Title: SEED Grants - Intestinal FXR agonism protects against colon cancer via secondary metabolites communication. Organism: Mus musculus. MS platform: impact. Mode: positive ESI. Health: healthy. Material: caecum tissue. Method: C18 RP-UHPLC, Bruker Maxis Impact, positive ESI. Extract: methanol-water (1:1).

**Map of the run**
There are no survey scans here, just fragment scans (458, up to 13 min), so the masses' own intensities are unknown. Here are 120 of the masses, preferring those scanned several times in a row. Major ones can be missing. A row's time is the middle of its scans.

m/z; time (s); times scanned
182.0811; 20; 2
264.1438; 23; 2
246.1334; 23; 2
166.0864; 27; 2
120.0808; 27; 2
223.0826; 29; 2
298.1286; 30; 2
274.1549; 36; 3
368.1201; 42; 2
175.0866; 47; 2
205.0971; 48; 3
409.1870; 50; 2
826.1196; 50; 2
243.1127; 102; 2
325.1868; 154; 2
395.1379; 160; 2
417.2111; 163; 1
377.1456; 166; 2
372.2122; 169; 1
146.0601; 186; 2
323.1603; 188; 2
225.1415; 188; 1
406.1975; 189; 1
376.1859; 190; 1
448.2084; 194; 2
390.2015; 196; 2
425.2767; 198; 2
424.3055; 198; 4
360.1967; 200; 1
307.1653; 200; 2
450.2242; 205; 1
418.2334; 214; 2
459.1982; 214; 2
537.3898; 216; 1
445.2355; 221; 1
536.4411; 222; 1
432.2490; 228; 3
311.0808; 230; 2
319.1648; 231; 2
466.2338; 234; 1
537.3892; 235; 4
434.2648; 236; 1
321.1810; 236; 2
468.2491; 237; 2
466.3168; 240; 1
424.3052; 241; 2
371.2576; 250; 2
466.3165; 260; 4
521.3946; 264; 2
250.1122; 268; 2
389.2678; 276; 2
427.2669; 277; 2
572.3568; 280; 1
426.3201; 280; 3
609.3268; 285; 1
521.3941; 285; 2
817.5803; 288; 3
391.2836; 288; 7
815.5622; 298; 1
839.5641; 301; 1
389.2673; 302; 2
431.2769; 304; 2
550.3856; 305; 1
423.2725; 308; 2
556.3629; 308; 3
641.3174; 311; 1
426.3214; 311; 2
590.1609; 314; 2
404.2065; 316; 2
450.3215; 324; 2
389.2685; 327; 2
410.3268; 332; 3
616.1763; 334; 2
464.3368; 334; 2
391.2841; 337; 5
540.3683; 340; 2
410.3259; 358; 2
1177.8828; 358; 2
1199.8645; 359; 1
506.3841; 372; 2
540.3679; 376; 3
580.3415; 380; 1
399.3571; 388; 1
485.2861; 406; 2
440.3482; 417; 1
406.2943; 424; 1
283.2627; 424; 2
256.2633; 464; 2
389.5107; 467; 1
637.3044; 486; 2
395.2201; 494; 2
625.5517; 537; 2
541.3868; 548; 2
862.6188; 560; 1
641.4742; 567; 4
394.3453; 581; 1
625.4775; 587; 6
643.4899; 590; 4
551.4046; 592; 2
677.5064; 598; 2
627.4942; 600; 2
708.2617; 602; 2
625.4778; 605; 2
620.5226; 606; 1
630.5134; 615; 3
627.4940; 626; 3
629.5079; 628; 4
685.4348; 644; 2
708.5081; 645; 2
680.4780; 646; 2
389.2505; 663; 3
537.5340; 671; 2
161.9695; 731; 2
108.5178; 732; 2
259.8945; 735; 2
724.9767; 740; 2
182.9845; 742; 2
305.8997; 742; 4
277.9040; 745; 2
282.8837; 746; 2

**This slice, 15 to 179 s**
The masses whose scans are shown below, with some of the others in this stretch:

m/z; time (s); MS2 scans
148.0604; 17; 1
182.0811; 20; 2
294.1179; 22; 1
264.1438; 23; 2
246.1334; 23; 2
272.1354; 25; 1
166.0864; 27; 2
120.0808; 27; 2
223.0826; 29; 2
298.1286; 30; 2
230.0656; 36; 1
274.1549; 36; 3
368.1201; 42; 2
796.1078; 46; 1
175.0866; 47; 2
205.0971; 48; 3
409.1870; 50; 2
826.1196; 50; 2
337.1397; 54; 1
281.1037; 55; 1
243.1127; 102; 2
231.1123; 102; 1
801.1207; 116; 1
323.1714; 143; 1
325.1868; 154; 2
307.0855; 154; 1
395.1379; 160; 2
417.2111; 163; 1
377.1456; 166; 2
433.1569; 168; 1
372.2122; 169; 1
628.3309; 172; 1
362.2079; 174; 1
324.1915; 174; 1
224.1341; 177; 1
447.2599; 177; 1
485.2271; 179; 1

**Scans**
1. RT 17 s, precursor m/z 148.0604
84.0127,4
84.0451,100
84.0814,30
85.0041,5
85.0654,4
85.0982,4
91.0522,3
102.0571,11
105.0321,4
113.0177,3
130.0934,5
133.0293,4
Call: Tentatively glutamic acid, NC(CCC(=O)O)C(=O)O (C5H9NO4, [M+H]+). (p = 0.63). Likely class: Carboxylic acids and derivatives. A better scan would help confirm this.
Peak assignments: 84.0451 = C4H6NO+ loss of CH2O2 + H2O
Candidates for C5H9NO4 [M+H]+, with the chance of each: 0.63 glutamic acid, NC(CCC(=O)O)C(=O)O; 0.03 4-amino-4-(dioxiran-3-yl)butanoic acid, NC(CCC(=O)O)C1OO1; 0.34 not listed

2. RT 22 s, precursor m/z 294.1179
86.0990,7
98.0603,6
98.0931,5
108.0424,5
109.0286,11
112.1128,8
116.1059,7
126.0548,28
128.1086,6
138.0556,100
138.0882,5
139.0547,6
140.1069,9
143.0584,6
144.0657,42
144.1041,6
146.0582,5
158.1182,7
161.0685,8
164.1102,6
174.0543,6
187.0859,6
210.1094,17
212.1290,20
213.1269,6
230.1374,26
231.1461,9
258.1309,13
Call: [M+H]+ of C11H19NO8; a weak lead is N-Acetylmuramic Acid, CC(=O)NC1C(O)OC(CO)C(O)C1OC(C)C(=O)O or something close to it. (p = 0.69). Likely class: Organooxygen compounds.
Peak assignments: 98.0603 = C5H8NO+ loss of C6H12O7; 109.0286 = C6H5O2+; 112.1128 = C7H14N+ loss of C4H6O8; 126.0548 = C6H8NO2+ loss of C5H12O6; 138.0556 = C7H8NO2+; 140.1069 = C8H14NO+ loss of C3H6O7; 144.0657 = C6H10NO3+ loss of C5H10O5; 158.1182 = C8H16NO2+ loss of C3H4O6; 174.0543 = C10H8NO2+

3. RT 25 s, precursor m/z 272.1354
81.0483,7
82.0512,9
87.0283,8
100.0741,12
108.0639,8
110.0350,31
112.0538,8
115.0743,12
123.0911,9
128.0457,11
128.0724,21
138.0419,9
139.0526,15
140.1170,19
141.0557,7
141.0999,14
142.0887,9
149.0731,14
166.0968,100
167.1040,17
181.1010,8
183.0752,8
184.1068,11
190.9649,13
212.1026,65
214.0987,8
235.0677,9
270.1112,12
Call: Fragments with one fitting formula: 123.0911 C7H11N2+, 110.0350 C4H4N3O+.

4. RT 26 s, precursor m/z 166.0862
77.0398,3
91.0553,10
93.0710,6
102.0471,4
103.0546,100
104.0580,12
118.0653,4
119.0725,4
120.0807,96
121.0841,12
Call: Tentatively Phenylalanine, NC(Cc1ccccc1)C(=O)O (C9H11NO2, [M+H]+). (p = 0.67).
Peak assignments: 103.0546 = C8H7+ loss of CH5NO2; 118.0653 = C8H8N+ loss of CH4O2; 120.0807 = C8H10N+ loss of CH2O2
Candidates for C9H11NO2 [M+H]+, with the chance of each: 0.67 Phenylalanine, NC(Cc1ccccc1)C(=O)O; 0.33 not listed

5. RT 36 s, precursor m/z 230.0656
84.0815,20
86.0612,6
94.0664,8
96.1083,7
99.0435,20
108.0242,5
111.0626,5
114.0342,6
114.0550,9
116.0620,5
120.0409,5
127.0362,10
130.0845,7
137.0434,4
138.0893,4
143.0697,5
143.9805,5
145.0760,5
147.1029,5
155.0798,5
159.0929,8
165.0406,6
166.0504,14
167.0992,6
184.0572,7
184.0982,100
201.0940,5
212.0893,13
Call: Tentative composition C9H12NO6+. Much of the strong signal is not assigned to this ion.

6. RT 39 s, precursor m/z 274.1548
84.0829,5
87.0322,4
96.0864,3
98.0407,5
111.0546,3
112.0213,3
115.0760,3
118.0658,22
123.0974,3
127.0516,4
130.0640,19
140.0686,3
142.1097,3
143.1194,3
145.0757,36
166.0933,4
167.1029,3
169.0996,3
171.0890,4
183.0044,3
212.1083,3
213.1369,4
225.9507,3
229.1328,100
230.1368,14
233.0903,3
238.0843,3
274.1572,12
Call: Likely formula C15H19N3O2 ([M+H]+, ion C15H20N3O2+). (p = 0.76).
Peak assignments: 118.0658 = C8H8N+ loss of C7H12N2O2; 145.0757 = C9H9N2+ loss of C6H11NO2; 229.1328 = C14H17N2O+ loss of CH3NO; 274.1572 = precursor

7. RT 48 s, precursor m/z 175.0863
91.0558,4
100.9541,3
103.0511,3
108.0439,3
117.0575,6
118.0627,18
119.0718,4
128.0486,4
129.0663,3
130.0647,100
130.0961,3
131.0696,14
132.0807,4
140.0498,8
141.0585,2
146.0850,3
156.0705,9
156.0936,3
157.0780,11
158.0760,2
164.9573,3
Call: Likely formula C10H10N2O ([M+H]+, ion C10H11N2O+). A better scan would help confirm this. (p = 0.92).
Peak assignments: 130.0647 = C9H8N+ loss of CH3NO; 140.0498 = C10H6N+ loss of H2O + NH3
Candidates for C10H10N2O [M+H]+, with the chance of each: 0.31 2-amino-1-(1H-indol-3-yl)ethanone, NCC(=O)c1c[nH]c2ccccc12; 0.69 not listed

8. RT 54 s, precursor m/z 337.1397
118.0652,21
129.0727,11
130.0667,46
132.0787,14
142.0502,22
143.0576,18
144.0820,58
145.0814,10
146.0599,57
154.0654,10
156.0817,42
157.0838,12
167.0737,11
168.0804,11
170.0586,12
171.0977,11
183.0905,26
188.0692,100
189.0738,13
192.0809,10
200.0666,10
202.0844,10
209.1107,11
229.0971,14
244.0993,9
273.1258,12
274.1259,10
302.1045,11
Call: Composition C16H21N2O6+; not identified further. A better scan would help confirm this.

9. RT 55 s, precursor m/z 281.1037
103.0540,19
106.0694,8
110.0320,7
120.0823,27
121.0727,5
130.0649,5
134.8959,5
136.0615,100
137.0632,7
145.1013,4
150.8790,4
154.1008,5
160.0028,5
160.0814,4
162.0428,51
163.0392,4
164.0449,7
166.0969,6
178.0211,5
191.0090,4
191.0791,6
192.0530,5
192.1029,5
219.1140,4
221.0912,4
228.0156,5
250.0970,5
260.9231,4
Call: Fragments with one fitting formula: 136.0615 C5H6N5+, 130.0649 C9H8N+, 103.0540 C8H7+.

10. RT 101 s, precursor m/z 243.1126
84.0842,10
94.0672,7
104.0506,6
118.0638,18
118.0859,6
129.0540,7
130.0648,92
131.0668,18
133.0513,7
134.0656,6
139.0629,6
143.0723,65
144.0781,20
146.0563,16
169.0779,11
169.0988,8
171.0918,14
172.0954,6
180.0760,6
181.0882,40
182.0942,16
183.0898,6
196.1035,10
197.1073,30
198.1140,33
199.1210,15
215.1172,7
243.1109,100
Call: Precursor loses CH2O2 to 197.1073. Fragments with one fitting formula: 171.0918 C11H11N2+, 130.0648 C9H8N+, 118.0859 C5H12NO2+.

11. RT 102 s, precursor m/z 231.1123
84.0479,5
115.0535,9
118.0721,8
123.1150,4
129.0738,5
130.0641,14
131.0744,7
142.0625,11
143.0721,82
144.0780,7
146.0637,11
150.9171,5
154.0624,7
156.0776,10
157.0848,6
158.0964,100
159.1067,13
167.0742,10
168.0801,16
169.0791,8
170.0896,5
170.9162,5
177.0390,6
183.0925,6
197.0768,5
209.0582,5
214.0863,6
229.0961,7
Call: Likely Tetrahydroharman-3-carboxylic acid, CC1NC(C(=O)O)Cc2c1[nH]c1ccccc21 (C13H14N2O2, [M+H]+). (p = 0.80). Likely class: Harmala alkaloids. A better scan would help confirm this.
Peak assignments: 115.0535 = C9H7+ loss of C4H8N2O2; 130.0641 = C9H8N+ indolylmethyl (quinolinium); 143.0721 = C10H9N+•; 158.0964 = C11H12N+ loss of C2H3NO2; 168.0801 = C12H10N+ loss of CH5NO2; 183.0925 = C12H11N2+ loss of CH4O2; 214.0863 = C13H12NO2+ loss of NH3
Candidates for C13H14N2O2 [M+H]+, with the chance of each: 0.80 Tetrahydroharman-3-carboxylic acid, CC1NC(C(=O)O)Cc2c1[nH]c1ccccc21; 0.20 not listed

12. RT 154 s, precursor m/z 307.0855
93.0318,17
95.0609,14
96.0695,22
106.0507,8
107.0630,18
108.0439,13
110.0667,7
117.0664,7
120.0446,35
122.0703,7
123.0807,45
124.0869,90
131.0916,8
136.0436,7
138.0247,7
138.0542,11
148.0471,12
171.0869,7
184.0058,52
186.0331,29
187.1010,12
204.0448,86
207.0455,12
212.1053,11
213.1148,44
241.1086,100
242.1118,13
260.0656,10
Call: Fragments with one fitting formula: 124.0869 C6H10N3+, 123.0807 C8H11O+, 95.0609 C5H7N2+.

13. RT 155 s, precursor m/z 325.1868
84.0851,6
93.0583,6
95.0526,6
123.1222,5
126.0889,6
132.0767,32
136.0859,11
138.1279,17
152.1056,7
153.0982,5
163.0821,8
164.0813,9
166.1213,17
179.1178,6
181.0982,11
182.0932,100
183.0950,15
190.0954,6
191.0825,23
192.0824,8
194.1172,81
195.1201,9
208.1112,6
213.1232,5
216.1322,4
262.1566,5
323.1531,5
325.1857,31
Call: Candidate ion formulas, none certain: C15H25N4O4+ 0.45. Fragments with one fitting formula: 164.0813 C8H10N3O+, 138.1279 C9H16N+.

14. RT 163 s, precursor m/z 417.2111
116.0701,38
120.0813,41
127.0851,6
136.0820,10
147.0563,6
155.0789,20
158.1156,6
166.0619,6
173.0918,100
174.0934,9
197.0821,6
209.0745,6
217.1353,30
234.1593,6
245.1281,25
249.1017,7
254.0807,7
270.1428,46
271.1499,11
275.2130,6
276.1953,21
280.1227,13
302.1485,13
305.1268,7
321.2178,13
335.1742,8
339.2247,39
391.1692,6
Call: Tentative composition C21H29N4O5+. A better scan would help confirm this. (p = 0.76).
Peak assignments: 116.0701 = C5H10NO2+; 120.0813 = C8H10N+; 166.0619 = C7H8N3O2+; 173.0918 = C7H13N2O3+; 197.0821 = C11H9N4+; 234.1593 = C13H20N3O+ loss of C8H9NO4; 245.1281 = C14H17N2O2+ loss of C7H12N2O3; 254.0807 = C15H12NO3+ loss of C6H17N3O2; 276.1953 = C17H26NO2+ loss of C4H3N3O3; 321.2178 = C18H29N2O3+ loss of C3N2O2
Candidates for C21H28N4O5 [M+H]+, with the chance of each: 0.15 O=C(O)CNC(=O)C1CCCN1C(=O)C(Cc1ccccc1)NC(=O)C1CCCN1; 0.14 NC(Cc1ccccc1)C(=O)N1CCCC1C(=O)NCC(=O)N1CCCC1C(=O)O; 0.03 O=C(NC(Cc1ccccc1)C(=O)NCC(=O)N1CCCC1C(=O)O)C1CCCN1 (in silico); 0.68 not listed

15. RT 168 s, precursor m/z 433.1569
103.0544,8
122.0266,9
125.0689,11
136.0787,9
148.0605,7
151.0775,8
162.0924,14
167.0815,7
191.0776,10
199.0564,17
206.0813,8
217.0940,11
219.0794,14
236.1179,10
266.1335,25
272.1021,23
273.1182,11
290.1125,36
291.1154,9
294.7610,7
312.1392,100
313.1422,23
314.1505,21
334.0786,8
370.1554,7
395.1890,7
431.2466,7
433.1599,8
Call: Fragments with one fitting formula: 167.0815 C8H11N2O2+, 148.0605 C5H10NO4+, 103.0544 C8H7+.

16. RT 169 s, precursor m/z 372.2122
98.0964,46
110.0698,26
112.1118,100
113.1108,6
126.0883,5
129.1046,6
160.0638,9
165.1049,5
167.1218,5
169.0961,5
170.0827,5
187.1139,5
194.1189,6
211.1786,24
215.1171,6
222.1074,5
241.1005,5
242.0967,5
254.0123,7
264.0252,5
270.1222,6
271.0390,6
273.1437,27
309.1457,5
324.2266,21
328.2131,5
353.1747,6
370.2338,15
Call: Tentative composition C17H30N3O6+. This ion alone may not settle the call. (p = 0.54).
Peak assignments: 98.0964 = C6H12N+; 112.1118 = C7H14N+; 222.1074 = C7H16N3O5+ loss of C10H14O; 273.1437 = C12H21N2O5+ loss of C5H9NO

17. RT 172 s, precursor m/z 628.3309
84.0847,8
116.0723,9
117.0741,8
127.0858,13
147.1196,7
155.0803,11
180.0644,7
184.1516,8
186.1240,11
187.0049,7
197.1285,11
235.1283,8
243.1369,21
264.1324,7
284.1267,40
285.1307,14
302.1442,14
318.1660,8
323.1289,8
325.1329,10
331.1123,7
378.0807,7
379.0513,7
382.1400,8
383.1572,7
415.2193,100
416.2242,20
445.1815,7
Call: Likely formula C27H45N7O10 ([M+H]+, ion C27H46N7O10+). A better scan would help confirm this. (p = 0.83).
Peak assignments: 127.0858 = C6H11N2O+; 155.0803 = C5H9N5O+•; 186.1240 = C8H16N3O2+; 197.1285 = C10H17N2O2+; 235.1283 = C9H19N2O5+; 284.1267 = C15H16N4O2+•; 302.1442 = C10H24NO9+; 318.1660 = C13H24N3O6+; 323.1289 = C21H15N4+; 325.1329 = C22H17N2O+; 415.2193 = C18H31N4O7+; 445.1815 = C19H29N2O10+ loss of C8H17N5

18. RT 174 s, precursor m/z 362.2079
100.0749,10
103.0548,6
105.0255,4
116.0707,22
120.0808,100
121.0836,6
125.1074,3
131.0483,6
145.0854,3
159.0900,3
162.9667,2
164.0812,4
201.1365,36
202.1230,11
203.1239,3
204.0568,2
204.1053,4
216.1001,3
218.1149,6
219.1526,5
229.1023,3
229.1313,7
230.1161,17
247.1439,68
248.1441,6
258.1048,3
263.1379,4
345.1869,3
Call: [M+H]+ of C19H27N3O4; a weak lead is Val-Phe-Pro, CC(C)C(N)C(=O)NC(Cc1ccccc1)C(=O)N1CCCC1C(=O)O or something close to it. (p = 0.52). Likely class: Carboxylic acids and derivatives.
Peak assignments: 100.0749 = C5H10NO+; 103.0548 = C8H7+; 116.0707 = C5H10NO2+; 120.0808 = C8H10N+; 131.0483 = C9H7O+; 164.0812 = C8H10N3O+ loss of C11H18O3; 202.1230 = C13H16NO+ loss of C6H12N2O3; 247.1439 = C14H19N2O2+ loss of C5H9NO2; 248.1441 = C18H18N+
Candidates for C19H27N3O4 [M+H]+, with the chance of each: 0.07 Val-Phe-Pro, CC(C)C(N)C(=O)NC(Cc1ccccc1)C(=O)N1CCCC1C(=O)O; 0.05 Phe-Val-Pro, CC(C)C(NC(=O)C(N)Cc1ccccc1)C(=O)N1CCCC1C(=O)O; 0.88 not listed

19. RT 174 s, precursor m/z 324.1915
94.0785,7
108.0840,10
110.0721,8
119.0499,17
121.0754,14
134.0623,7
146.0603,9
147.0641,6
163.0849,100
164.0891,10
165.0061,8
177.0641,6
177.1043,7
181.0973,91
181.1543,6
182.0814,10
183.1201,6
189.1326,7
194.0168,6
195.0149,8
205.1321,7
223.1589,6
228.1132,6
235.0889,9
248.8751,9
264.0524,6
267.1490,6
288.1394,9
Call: Tentative composition C16H26N3O4+. A better scan would help confirm this. (p = 0.74).
Peak assignments: 110.0721 = C5H8N3+; 119.0499 = C8H7O+; 121.0754 = C7H9N2+; 146.0603 = C9H8NO+ loss of C7H18N2O3; 181.0973 = C9H13N2O2+ loss of C7H13NO2; 182.0814 = C9H12NO3+ loss of C7H14N2O; 228.1132 = C13H14N3O+

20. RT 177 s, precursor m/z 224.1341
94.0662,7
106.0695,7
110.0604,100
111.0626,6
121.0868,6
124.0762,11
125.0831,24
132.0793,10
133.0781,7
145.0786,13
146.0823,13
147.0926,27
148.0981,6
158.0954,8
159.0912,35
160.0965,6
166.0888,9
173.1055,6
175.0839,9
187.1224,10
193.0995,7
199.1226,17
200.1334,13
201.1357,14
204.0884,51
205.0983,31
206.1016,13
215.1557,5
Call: Unassigned.

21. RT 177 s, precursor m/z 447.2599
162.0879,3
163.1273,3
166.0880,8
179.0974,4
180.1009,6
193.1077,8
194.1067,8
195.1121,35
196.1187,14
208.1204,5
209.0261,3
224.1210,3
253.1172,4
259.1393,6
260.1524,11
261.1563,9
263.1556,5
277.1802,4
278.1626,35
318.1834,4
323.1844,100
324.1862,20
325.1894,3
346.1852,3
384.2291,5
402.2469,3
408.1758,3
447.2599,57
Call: Tentative composition C23H35N4O5+. (p = 0.51).
Peak assignments: 195.1121 = C10H15N2O2+; 196.1187 = C7H18NO5+; 259.1393 = C10H19N4O4+ loss of C13H16O; 260.1524 = C15H20N2O2+•; 261.1563 = C10H21N4O4+ loss of C13H14O; 277.1802 = C17H25O3+ loss of C6H10N4O2; 278.1626 = C15H22N2O3+•; 323.1844 = C18H27O5+ loss of C5H8N4; 384.2291 = C22H30N3O3+ loss of CH5NO2; 447.2599 = precursor

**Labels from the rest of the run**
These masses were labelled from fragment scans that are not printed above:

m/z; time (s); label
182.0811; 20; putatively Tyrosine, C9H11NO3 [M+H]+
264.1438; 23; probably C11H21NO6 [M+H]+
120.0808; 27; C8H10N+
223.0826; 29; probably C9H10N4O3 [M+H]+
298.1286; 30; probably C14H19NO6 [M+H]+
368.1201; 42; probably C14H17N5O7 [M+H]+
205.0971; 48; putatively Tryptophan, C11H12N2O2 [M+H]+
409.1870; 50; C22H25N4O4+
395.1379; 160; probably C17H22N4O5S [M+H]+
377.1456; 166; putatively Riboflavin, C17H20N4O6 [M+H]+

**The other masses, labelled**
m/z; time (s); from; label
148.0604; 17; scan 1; tentatively glutamic acid, C5H9NO4 [M+H]+
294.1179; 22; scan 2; tentatively N-Acetylmuramic Acid or an isomer, C11H19NO8 [M+H]+
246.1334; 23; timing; probably [M+H-H2O]+ of the molecule that gives 264.1438 (C11H21NO6)
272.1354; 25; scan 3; unknown
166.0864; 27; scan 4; tentatively Phenylalanine, C9H11NO2 [M+H]+
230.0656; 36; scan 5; tentatively C9H12NO6+ (the spectrum may be mixed)
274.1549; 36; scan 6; probably C15H19N3O2 [M+H]+
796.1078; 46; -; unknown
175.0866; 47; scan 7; probably C10H10N2O [M+H]+
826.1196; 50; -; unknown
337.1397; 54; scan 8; probably C16H21N2O6+
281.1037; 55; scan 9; unknown
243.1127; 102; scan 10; unknown
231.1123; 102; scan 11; likely Tetrahydroharman-3-carboxylic acid, C13H14N2O2 [M+H]+
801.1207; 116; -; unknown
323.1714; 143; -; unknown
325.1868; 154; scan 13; unknown
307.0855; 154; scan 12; unknown
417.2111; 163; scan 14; tentatively C21H29N4O5+
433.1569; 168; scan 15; unknown
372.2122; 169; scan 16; tentatively C17H30N3O6+
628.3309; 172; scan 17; probably C27H45N7O10 [M+H]+
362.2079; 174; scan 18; tentatively Val-Phe-Pro or an isomer, C19H27N3O4 [M+H]+
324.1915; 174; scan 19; tentatively C16H26N3O4+
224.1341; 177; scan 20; unknown
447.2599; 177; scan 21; tentatively C23H35N4O5+
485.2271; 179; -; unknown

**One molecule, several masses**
- At 23 s, 2 masses probably come from one molecule, C11H21NO6: 264.1438 [M+H]+ and 246.1334 [M+H-H2O]+.